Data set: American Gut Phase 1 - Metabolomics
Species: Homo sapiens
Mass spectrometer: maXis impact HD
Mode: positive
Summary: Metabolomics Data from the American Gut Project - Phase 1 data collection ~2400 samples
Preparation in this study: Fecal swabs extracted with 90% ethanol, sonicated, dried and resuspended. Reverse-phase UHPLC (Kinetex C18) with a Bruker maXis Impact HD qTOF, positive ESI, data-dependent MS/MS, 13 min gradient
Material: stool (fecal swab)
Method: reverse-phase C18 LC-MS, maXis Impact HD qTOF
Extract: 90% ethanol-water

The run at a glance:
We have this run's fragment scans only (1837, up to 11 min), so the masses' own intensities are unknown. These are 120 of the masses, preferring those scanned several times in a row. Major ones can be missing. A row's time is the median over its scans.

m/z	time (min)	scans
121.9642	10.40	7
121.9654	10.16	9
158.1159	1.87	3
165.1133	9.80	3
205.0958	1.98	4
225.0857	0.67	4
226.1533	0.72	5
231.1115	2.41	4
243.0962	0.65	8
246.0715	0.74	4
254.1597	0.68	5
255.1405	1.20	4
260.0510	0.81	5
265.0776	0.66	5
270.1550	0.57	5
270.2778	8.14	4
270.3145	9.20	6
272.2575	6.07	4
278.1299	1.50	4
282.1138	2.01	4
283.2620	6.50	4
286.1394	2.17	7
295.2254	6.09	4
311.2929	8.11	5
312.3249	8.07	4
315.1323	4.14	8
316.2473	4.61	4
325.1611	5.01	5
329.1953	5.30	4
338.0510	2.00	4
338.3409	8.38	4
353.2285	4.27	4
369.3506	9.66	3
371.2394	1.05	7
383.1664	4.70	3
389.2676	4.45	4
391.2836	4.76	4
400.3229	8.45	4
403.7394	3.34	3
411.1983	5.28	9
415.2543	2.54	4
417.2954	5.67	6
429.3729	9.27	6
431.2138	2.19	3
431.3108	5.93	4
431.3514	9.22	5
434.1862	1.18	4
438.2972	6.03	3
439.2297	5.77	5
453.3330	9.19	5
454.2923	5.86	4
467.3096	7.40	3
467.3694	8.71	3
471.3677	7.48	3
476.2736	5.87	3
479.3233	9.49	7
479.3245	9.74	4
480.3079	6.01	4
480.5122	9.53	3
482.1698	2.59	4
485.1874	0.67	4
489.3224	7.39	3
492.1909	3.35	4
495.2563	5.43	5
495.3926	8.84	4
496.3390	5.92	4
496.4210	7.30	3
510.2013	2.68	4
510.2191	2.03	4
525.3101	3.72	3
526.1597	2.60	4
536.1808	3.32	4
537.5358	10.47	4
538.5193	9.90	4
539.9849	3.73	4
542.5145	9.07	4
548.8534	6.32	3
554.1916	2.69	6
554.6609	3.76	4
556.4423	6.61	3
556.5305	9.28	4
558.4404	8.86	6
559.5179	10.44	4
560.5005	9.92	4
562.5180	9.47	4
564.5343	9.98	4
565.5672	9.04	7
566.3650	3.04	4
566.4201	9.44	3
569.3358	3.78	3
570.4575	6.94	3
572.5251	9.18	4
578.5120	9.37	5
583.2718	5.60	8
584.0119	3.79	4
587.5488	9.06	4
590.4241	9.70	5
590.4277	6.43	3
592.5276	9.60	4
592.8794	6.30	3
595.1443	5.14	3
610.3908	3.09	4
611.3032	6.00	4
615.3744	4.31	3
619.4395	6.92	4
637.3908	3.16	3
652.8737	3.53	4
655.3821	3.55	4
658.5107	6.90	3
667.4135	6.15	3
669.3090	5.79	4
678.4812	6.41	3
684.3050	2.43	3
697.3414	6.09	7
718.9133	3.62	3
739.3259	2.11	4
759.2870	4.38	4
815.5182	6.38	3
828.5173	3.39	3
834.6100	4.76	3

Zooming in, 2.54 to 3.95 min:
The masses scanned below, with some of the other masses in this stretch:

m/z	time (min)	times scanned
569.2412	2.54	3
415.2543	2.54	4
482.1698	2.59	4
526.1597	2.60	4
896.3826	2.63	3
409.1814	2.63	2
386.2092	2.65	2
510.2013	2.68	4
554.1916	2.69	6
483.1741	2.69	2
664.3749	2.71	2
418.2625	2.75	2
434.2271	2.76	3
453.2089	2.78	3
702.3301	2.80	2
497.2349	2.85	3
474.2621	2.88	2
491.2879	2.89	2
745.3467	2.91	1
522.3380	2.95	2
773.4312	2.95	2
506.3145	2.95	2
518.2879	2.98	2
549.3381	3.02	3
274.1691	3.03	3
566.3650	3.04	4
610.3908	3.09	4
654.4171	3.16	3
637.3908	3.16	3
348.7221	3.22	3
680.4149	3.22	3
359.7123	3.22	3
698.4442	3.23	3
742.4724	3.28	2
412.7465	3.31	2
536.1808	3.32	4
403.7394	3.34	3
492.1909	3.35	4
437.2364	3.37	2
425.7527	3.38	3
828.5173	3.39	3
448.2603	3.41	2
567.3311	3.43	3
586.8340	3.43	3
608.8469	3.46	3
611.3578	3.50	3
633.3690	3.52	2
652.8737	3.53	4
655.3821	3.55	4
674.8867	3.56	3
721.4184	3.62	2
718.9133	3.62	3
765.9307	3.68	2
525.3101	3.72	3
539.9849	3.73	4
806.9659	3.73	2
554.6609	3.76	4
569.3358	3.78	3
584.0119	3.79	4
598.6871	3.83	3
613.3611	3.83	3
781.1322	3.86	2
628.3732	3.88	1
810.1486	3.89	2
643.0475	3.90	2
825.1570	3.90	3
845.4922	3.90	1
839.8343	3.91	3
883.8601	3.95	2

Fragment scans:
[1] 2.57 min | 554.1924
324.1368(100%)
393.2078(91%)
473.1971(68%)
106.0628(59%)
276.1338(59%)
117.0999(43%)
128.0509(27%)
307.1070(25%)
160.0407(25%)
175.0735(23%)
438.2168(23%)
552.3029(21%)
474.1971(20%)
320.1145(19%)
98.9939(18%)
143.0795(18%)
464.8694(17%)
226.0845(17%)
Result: Ion C23H32N5O9S+, likely [M+H]+ of C23H31N5O9S; structure open. A better scan would help confirm this.
Candidates for C23H31N5O9S [M+H]+, with the chance of each:
- CCN(CCNC(=O)NC(C(=O)NC(C(=O)O)C1NC(C(=O)O)C(C)(C)S1)c1ccccc1)C(=O)C(=O)O 0.18
- none of these 0.82
Assigned peaks:
- 175.0735: C9H9N3O+•
- 276.1338: C14H18N3O3+
- 320.1145: C13H22NO6S+
- 324.1368: C15H22N3O3S+
- 393.2078: C20H31N3O3S+•
- 438.2168: C20H32N5O4S+
- 474.1971: C22H28N5O7+ loss of CH4O2S

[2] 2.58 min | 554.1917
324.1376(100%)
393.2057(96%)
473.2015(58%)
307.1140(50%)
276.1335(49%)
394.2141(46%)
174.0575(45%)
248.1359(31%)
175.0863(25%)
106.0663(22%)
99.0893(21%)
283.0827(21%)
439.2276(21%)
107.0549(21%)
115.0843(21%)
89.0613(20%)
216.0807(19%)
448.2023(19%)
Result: Ion C23H32N5O9S+, likely [M+H]+ of C23H31N5O9S; structure open. A better scan would help confirm this.
Candidates for C23H31N5O9S [M+H]+, with the chance of each:
- CCN(CCNC(=O)NC(C(=O)NC(C(=O)O)C1NC(C(=O)O)C(C)(C)S1)c1ccccc1)C(=O)C(=O)O 0.20
- none of these 0.80
Assigned peaks:
- 174.0575: C7H12NO2S+
- 175.0863: C10H11N2O+
- 276.1335: C14H18N3O3+
- 393.2057: C20H31N3O3S+•
- 394.2141: C20H32N3O3S+
- 473.2015: C23H29N4O7+ loss of H3NO2S

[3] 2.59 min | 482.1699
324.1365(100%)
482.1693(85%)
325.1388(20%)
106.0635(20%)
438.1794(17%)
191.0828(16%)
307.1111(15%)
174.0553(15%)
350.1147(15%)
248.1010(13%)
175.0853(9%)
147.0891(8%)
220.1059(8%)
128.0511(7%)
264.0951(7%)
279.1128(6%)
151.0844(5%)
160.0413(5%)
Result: Ion C20H28N5O7S+, likely [M+H]+ of C20H27N5O7S; structure open.
Assigned peaks:
- 174.0553: C10H8NO2+
- 248.1010: C12H14N3O3+
- 307.1111: C15H19N2O3S+
- 324.1365: C15H22N3O3S+
- 438.1794: C19H28N5O5S+ loss of CO2
- 482.1693: C20H28N5O7S+ (precursor)

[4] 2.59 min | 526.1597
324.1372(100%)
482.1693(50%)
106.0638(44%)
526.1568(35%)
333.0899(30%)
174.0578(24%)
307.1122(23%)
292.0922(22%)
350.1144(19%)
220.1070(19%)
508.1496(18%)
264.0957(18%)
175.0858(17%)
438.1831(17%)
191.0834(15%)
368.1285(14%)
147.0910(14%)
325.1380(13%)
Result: Best ion formula, uncertain: C21H28N5O9S+.
Assigned peaks:
- 147.0910: C9H11N2+
- 174.0578: C7H12NO2S+
- 175.0858: C10H11N2O+
- 220.1070: C11H14N3O2+
- 324.1372: C15H22N3O3S+
- 333.0899: C16H17N2O4S+
- 482.1693: C20H28N5O7S+ loss of CO2
- 508.1496: C21H26N5O8S+ loss of H2O
- 526.1568: C21H28N5O9S+ (precursor)

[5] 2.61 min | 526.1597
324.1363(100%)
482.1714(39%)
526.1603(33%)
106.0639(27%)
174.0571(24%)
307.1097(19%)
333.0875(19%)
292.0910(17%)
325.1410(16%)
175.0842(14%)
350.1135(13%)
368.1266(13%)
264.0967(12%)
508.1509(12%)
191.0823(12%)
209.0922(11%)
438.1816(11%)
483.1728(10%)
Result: Best ion formula, uncertain: C21H28N5O9S+.
Assigned peaks:
- 106.0639: C7H8N+
- 174.0571: C7H12NO2S+
- 191.0823: C10H11N2O2+
- 209.0922: C10H13N2O3+
- 264.0967: C12H14N3O4+
- 307.1097: C15H19N2O3S+
- 324.1363: C15H22N3O3S+
- 368.1266: C16H22N3O5S+
- 438.1816: C19H28N5O5S+ loss of C2O4
- 482.1714: C20H28N5O7S+ loss of CO2
- 508.1509: C21H26N5O8S+ loss of H2O
- 526.1603: C21H28N5O9S+ (precursor)

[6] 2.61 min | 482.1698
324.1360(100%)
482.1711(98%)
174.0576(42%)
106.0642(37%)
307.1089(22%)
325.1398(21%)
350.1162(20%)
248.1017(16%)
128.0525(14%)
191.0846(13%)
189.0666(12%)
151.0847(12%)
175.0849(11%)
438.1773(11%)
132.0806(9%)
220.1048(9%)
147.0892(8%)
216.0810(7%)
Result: Ion C20H28N5O7S+, likely [M+H]+ of C20H27N5O7S; structure open.
Assigned peaks:
- 106.0642: C7H8N+
- 128.0525: C6H10NS+
- 132.0806: C9H10N+
- 151.0847: C6H9N5+•
- 174.0576: C7H12NO2S+
- 175.0849: C8H9N5+•
- 189.0666: C10H9N2O2+
- 248.1017: C12H14N3O3+
- 324.1360: C15H22N3O3S+
- 350.1162: C16H20N3O4S+
- 438.1773: C19H28N5O5S+ loss of CO2
- 482.1711: C20H28N5O7S+ (precursor)

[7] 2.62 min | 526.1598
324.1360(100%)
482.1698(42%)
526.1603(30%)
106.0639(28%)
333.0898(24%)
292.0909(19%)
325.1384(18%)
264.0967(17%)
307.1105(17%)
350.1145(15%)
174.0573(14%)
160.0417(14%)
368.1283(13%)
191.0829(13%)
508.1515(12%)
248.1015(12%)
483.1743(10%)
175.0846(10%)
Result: Best ion formula, uncertain: C21H28N5O9S+.
Assigned peaks:
- 160.0417: C6H10NO2S+
- 174.0573: C7H12NO2S+
- 248.1015: C12H14N3O3+
- 264.0967: C12H14N3O4+
- 307.1105: C15H19N2O3S+
- 324.1360: C15H22N3O3S+
- 333.0898: C16H17N2O4S+
- 482.1698: C20H28N5O7S+ loss of CO2
- 508.1515: C21H26N5O8S+ loss of H2O
- 526.1603: C21H28N5O9S+ (precursor)

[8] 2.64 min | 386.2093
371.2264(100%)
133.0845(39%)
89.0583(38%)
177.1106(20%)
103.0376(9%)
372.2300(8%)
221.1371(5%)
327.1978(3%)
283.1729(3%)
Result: Probably not a sample metabolite as such: magnesium adduct ion, MgC13H34N2O9+. A better scan would help confirm this.

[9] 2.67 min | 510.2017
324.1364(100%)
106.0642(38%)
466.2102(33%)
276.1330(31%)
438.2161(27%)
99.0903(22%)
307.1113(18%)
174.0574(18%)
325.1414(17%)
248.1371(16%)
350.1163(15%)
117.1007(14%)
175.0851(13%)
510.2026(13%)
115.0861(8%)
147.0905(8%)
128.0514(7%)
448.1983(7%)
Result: Best ion formula, uncertain: C22H32N5O7S+.
Assigned peaks:
- 106.0642: C7H8N+
- 115.0861: C5H11N2O+
- 147.0905: C9H11N2+
- 174.0574: C7H12NO2S+
- 175.0851: C8H9N5+•
- 276.1330: C14H18N3O3+
- 307.1113: C15H19N2O3S+
- 324.1364: C15H22N3O3S+
- 350.1163: C16H20N3O4S+
- 438.2161: C20H32N5O4S+ loss of C2O3
- 466.2102: C21H32N5O5S+ loss of CO2
- 510.2026: C22H32N5O7S+ (precursor)

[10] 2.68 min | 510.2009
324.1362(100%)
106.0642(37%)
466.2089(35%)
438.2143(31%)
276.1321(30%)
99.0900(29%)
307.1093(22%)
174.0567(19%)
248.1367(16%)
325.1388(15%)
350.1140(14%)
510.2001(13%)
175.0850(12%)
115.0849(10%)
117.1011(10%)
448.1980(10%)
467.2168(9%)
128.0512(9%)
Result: Best ion formula, uncertain: C22H32N5O7S+.
Assigned peaks:
- 106.0642: C7H8N+
- 117.1011: C5H13N2O+
- 175.0850: C8H9N5+•
- 276.1321: C14H18N3O3+
- 324.1362: C15H22N3O3S+
- 438.2143: C20H32N5O4S+ loss of C2O3
- 466.2089: C21H32N5O5S+ loss of CO2
- 510.2001: C22H32N5O7S+ (precursor)

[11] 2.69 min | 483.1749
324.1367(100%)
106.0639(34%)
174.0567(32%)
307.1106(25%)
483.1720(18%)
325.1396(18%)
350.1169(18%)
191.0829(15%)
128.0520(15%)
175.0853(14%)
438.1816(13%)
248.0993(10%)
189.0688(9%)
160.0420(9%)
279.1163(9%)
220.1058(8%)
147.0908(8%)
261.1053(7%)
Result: Best ion formula, uncertain: C20H28N5O7S+. The selected precursor is its M+1 isotope peak.

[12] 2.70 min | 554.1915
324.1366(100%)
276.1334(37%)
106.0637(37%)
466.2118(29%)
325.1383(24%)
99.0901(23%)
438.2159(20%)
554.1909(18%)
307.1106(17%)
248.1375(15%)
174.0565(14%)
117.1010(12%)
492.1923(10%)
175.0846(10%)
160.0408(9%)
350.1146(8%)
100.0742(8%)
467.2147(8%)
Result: Best ion formula, uncertain: C23H32N5O9S+.
Assigned peaks:
- 248.1375: C13H18N3O2+
- 276.1334: C14H18N3O3+
- 307.1106: C15H19N2O3S+
- 324.1366: C15H22N3O3S+
- 438.2159: C20H32N5O4S+
- 466.2118: C21H32N5O5S+ loss of C2O4
- 492.1923: C22H30N5O6S+ loss of CH2O3
- 554.1909: C23H32N5O9S+ (precursor)

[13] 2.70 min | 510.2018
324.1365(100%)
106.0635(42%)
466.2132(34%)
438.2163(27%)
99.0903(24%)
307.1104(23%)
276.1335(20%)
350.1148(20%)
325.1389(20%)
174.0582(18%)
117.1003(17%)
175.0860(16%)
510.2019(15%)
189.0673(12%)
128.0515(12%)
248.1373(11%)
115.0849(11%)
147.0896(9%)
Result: Best ion formula, uncertain: C22H32N5O7S+.
Assigned peaks:
- 174.0582: C7H12NO2S+
- 175.0860: C10H11N2O+
- 248.1373: C13H18N3O2+
- 276.1335: C14H18N3O3+
- 307.1104: C15H19N2O3S+
- 324.1365: C15H22N3O3S+
- 438.2163: C20H32N5O4S+ loss of C2O3
- 466.2132: C21H32N5O5S+ loss of CO2
- 510.2019: C22H32N5O7S+ (precursor)

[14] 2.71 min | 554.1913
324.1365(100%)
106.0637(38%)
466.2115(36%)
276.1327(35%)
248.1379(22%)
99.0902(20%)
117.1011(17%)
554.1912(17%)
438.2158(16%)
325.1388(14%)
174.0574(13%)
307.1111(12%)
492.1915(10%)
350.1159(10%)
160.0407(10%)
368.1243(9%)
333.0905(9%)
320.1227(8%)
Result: Ion C23H32N5O9S+, likely [M+H]+ of C23H31N5O9S; structure open. Class: Carboxylic acids and derivatives.
Candidates for C23H31N5O9S [M+H]+, with the chance of each:
- CCN(CCNC(=O)NC(C(=O)NC(C(=O)O)C1NC(C(=O)O)C(C)(C)S1)c1ccccc1)C(=O)C(=O)O 0.28
- none of these 0.72
Assigned peaks:
- 174.0574: C7H12NO2S+
- 248.1379: C13H18N3O2+
- 276.1327: C14H18N3O3+
- 324.1365: C15H22N3O3S+
- 350.1159: C16H20N3O4S+
- 438.2158: C20H32N5O4S+
- 466.2115: C21H32N5O5S+ loss of C2O4
- 492.1915: C22H30N5O6S+ loss of CH2O3
- 554.1912: C23H32N5O9S+ (precursor)

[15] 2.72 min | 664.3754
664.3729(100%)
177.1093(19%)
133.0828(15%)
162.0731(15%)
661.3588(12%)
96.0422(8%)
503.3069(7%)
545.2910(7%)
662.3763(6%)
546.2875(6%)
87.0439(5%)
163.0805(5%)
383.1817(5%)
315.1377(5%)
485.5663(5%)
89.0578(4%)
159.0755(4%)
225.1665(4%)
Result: Best ion formula, uncertain: C28H58NO16+. Another ion of the same compound would help confirm this.

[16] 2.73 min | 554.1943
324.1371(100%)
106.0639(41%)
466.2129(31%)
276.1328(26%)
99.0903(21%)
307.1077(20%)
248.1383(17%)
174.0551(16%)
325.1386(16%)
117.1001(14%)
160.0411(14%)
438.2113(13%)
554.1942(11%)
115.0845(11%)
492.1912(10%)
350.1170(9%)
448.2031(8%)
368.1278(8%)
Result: Ion C23H32N5O9S+, likely [M+H]+ of C23H31N5O9S; structure open. Class: Carboxylic acids and derivatives.
Candidates for C23H31N5O9S [M+H]+, with the chance of each:
- CCN(CCNC(=O)NC(C(=O)NC(C(=O)O)C1NC(C(=O)O)C(C)(C)S1)c1ccccc1)C(=O)C(=O)O 0.28
- none of these 0.72
Assigned peaks:
- 106.0639: C7H8N+
- 174.0551: C10H8NO2+
- 248.1383: C13H18N3O2+
- 276.1328: C14H18N3O3+
- 324.1371: C15H22N3O3S+
- 368.1278: C16H22N3O5S+
- 466.2129: C21H32N5O5S+ loss of C2O4
- 492.1912: C22H30N5O6S+ loss of CH2O3
- 554.1942: C23H32N5O9S+ (precursor)

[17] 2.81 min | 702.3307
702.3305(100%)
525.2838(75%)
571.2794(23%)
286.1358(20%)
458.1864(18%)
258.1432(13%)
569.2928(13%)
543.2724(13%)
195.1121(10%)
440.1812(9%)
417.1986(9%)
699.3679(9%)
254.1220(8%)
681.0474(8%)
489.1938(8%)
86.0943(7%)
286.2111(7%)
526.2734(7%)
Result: Ion C29H48N7O13+, likely [M+H]+ of C29H47N7O13; structure open. A better scan would help confirm this.
Assigned peaks:
- 195.1121: C10H15N2O2+
- 254.1220: C9H20NO7+
- 286.1358: C7H20N5O7+
- 286.2111: C14H28N3O3+
- 440.1812: C11H30N5O13+
- 543.2724: C22H43N2O13+
- 571.2794: C22H43N4O13+
- 702.3305: C29H48N7O13+ (precursor)

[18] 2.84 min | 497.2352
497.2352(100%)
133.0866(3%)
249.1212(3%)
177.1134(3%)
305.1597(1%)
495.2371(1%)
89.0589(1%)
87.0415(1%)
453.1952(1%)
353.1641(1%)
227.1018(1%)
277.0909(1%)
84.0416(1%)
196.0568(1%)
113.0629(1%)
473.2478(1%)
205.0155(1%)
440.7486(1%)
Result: The ion at 249.1212 would be the monomer if this is a proton-bound dimer. Small ions: 133.0866 C6H13O3+, 89.0589 C4H9O2+.

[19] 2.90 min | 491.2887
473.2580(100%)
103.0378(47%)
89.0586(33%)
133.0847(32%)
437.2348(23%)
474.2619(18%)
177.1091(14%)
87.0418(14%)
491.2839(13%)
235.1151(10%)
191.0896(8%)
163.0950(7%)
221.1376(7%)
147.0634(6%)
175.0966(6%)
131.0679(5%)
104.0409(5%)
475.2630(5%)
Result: Best ion formula, uncertain: C28H44O5P+. The call may need more than this one scan.

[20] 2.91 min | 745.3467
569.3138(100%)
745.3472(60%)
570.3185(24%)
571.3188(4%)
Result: Ion C30H58NaO19+, likely [M+Na]+ of C30H58O19; structure open. Another ion of the same compound would help confirm this.
Assigned peaks:
- 569.3138: C24H50NaO13+
- 745.3472: C30H58NaO19+ (precursor)

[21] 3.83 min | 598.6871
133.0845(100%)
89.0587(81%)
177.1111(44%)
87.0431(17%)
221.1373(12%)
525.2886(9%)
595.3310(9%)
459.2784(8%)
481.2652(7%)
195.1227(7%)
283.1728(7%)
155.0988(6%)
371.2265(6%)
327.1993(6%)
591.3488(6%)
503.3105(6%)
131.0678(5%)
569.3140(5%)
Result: Small ions: 89.0587 C4H9O2+, 87.0431 C4H7O2+.

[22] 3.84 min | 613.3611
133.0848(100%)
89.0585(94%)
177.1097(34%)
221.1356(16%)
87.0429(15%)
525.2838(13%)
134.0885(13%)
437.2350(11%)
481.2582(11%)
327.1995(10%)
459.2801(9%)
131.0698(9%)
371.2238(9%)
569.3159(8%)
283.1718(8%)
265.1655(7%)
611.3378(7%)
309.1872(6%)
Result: Small ions: 87.0429 C4H7O2+.

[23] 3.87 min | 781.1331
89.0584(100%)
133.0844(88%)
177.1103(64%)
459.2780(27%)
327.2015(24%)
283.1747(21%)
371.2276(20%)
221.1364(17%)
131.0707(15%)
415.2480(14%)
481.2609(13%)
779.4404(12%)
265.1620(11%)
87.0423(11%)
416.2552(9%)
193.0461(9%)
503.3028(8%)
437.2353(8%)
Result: Small ions: 131.0707 C6H11O3+.

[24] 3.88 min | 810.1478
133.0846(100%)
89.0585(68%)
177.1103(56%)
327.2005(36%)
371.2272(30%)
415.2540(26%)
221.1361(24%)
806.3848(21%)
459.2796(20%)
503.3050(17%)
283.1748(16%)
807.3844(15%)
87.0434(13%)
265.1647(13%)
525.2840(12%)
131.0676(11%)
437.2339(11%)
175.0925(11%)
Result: Small ions: 87.0434 C4H7O2+.

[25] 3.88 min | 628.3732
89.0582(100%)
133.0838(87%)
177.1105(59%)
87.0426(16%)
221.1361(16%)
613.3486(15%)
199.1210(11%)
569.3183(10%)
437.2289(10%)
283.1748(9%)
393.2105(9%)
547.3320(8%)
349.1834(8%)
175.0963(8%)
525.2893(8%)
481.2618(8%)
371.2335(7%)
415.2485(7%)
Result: Best ion formula, uncertain: C32H54NO11+. A better scan would help confirm this. Much of the strong signal is not assigned to this ion.

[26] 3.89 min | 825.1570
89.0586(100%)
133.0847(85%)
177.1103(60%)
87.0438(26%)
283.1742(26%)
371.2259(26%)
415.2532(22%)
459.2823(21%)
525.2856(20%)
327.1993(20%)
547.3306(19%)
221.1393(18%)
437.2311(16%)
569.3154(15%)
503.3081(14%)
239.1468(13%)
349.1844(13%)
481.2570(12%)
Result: Small ions: 89.0586 C4H9O2+, 87.0438 C4H7O2+.

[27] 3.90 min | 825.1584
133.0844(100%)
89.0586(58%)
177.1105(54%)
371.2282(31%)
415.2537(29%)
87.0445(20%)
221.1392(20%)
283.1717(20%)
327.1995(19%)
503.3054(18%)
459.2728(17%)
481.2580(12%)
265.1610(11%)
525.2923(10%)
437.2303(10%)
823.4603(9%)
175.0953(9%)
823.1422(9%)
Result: Small ions: 89.0586 C4H9O2+, 87.0445 C4H7O2+.

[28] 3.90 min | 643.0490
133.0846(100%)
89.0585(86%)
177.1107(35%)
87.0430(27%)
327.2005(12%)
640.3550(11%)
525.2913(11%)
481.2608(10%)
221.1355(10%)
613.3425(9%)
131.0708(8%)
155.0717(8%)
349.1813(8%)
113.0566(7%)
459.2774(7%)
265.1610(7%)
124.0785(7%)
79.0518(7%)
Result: Small ions: 131.0708 C6H11O3+, 89.0585 C4H9O2+, 87.0430 C4H7O2+.

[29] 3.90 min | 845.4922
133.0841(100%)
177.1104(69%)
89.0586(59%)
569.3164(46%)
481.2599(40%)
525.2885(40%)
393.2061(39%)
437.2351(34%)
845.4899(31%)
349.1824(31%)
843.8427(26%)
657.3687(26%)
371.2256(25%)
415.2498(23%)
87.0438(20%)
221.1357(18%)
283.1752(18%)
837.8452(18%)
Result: Best ion formula, uncertain: C44H69N4O12+. Another ion of the same compound would help confirm this.
Assigned peaks:
- 87.0438: C4H7O2+
- 371.2256: C16H35O9+
- 481.2599: C29H37O6+
- 569.3164: C27H45N4O9+
- 657.3687: C31H53N4O11+
- 845.4899: C44H69N4O12+ (precursor)

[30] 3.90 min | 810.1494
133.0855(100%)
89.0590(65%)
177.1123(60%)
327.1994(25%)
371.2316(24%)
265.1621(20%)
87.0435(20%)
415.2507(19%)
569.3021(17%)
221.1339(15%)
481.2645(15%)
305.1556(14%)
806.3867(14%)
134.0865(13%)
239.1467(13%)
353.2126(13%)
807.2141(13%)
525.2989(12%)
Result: Small ions: 89.0590 C4H9O2+, 87.0435 C4H7O2+.

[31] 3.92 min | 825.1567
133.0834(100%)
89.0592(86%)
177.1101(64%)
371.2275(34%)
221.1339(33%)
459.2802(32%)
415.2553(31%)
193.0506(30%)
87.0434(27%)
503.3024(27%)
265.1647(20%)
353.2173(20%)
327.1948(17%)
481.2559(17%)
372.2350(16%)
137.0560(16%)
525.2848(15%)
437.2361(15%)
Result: Small ions: 89.0592 C4H9O2+, 87.0434 C4H7O2+.

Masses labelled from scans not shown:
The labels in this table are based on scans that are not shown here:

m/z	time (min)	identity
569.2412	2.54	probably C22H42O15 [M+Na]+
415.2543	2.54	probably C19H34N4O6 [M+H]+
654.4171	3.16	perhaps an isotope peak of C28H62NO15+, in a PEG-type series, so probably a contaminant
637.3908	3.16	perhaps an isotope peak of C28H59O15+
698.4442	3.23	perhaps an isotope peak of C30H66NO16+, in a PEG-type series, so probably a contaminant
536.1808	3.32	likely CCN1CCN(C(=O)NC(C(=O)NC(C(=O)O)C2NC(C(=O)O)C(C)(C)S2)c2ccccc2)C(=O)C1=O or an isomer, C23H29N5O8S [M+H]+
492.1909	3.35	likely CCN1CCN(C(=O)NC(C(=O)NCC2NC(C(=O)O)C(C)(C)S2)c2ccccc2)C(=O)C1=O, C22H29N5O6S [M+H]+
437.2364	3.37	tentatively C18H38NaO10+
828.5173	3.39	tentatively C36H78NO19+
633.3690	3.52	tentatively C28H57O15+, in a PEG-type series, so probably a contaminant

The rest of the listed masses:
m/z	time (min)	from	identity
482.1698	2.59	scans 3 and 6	probably C20H27N5O7S [M+H]+
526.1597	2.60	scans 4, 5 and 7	tentatively C21H28N5O9S+
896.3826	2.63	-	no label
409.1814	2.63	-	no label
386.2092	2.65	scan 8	probably a magnesium adduct ion, in a PEG-type series, so probably a contaminant
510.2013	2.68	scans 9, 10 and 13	tentatively C22H32N5O7S+
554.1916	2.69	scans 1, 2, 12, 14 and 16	probably C23H31N5O9S [M+H]+
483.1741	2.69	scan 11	perhaps an isotope peak of C20H28N5O7S+
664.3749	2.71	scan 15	tentatively C28H58NO16+
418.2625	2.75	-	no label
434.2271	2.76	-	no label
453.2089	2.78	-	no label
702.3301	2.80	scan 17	probably C29H47N7O13 [M+H]+
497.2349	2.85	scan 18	no label
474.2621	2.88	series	probably an ethoxylated polymer, one of a series 44.026 Da apart in neutral mass
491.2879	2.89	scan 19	tentatively C28H44O5P+
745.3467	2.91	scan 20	probably C30H58O19 [M+Na]+
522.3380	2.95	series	probably an ethoxylated polymer, one of a series 44.026 Da apart in neutral mass
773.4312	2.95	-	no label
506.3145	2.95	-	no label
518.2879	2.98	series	probably an ethoxylated polymer, one of a series 44.026 Da apart in neutral mass
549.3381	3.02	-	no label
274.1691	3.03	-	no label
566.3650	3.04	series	probably an ethoxylated polymer, one of a series 44.026 Da apart in neutral mass
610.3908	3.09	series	probably an ethoxylated polymer, one of a series 44.026 Da apart in neutral mass
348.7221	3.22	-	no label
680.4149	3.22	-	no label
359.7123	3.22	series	probably an ethoxylated polymer, one of a series 44.026 Da apart in neutral mass
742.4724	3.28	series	probably an ethoxylated polymer, one of a series 44.026 Da apart in neutral mass
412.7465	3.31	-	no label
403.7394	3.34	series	probably an ethoxylated polymer, one of a series 44.026 Da apart in neutral mass
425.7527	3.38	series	probably an ethoxylated polymer, one of a series 44.026 Da apart in neutral mass
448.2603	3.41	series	probably an ethoxylated polymer, one of a series 44.026 Da apart in neutral mass
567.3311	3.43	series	probably an ethoxylated polymer, one of a series 44.026 Da apart in neutral mass
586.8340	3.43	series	probably an ethoxylated polymer, one of a series 44.026 Da apart in neutral mass
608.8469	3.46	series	probably an ethoxylated polymer, one of a series 44.026 Da apart in neutral mass
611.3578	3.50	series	probably an ethoxylated polymer, one of a series 44.026 Da apart in neutral mass
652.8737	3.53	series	probably an ethoxylated polymer, one of a series 44.026 Da apart in neutral mass
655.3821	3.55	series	probably an ethoxylated polymer, one of a series 44.026 Da apart in neutral mass
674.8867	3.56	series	probably an ethoxylated polymer, one of a series 44.026 Da apart in neutral mass
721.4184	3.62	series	probably an ethoxylated polymer, one of a series 44.026 Da apart in neutral mass
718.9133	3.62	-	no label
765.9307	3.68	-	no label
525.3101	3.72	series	probably an ethoxylated polymer, one of a series 44.026 Da apart in neutral mass
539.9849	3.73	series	probably an ethoxylated polymer, one of a series 44.026 Da apart in neutral mass
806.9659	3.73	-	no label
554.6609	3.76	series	probably an ethoxylated polymer, one of a series 44.026 Da apart in neutral mass
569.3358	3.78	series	probably an ethoxylated polymer, one of a series 44.026 Da apart in neutral mass
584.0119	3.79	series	probably an ethoxylated polymer, one of a series 44.026 Da apart in neutral mass
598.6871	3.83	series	probably an ethoxylated polymer, one of a series 44.026 Da apart in neutral mass
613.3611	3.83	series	probably an ethoxylated polymer, one of a series 44.026 Da apart in neutral mass
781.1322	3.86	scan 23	no label
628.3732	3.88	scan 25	tentatively C32H54NO11+ (the spectrum may be mixed)
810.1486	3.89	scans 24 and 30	no label
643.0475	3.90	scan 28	no label
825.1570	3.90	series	probably an ethoxylated polymer, one of a series 44.026 Da apart in neutral mass
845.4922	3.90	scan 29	tentatively C44H69N4O12+
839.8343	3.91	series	probably an ethoxylated polymer, one of a series 44.026 Da apart in neutral mass
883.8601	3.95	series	probably an ethoxylated polymer, one of a series 44.026 Da apart in neutral mass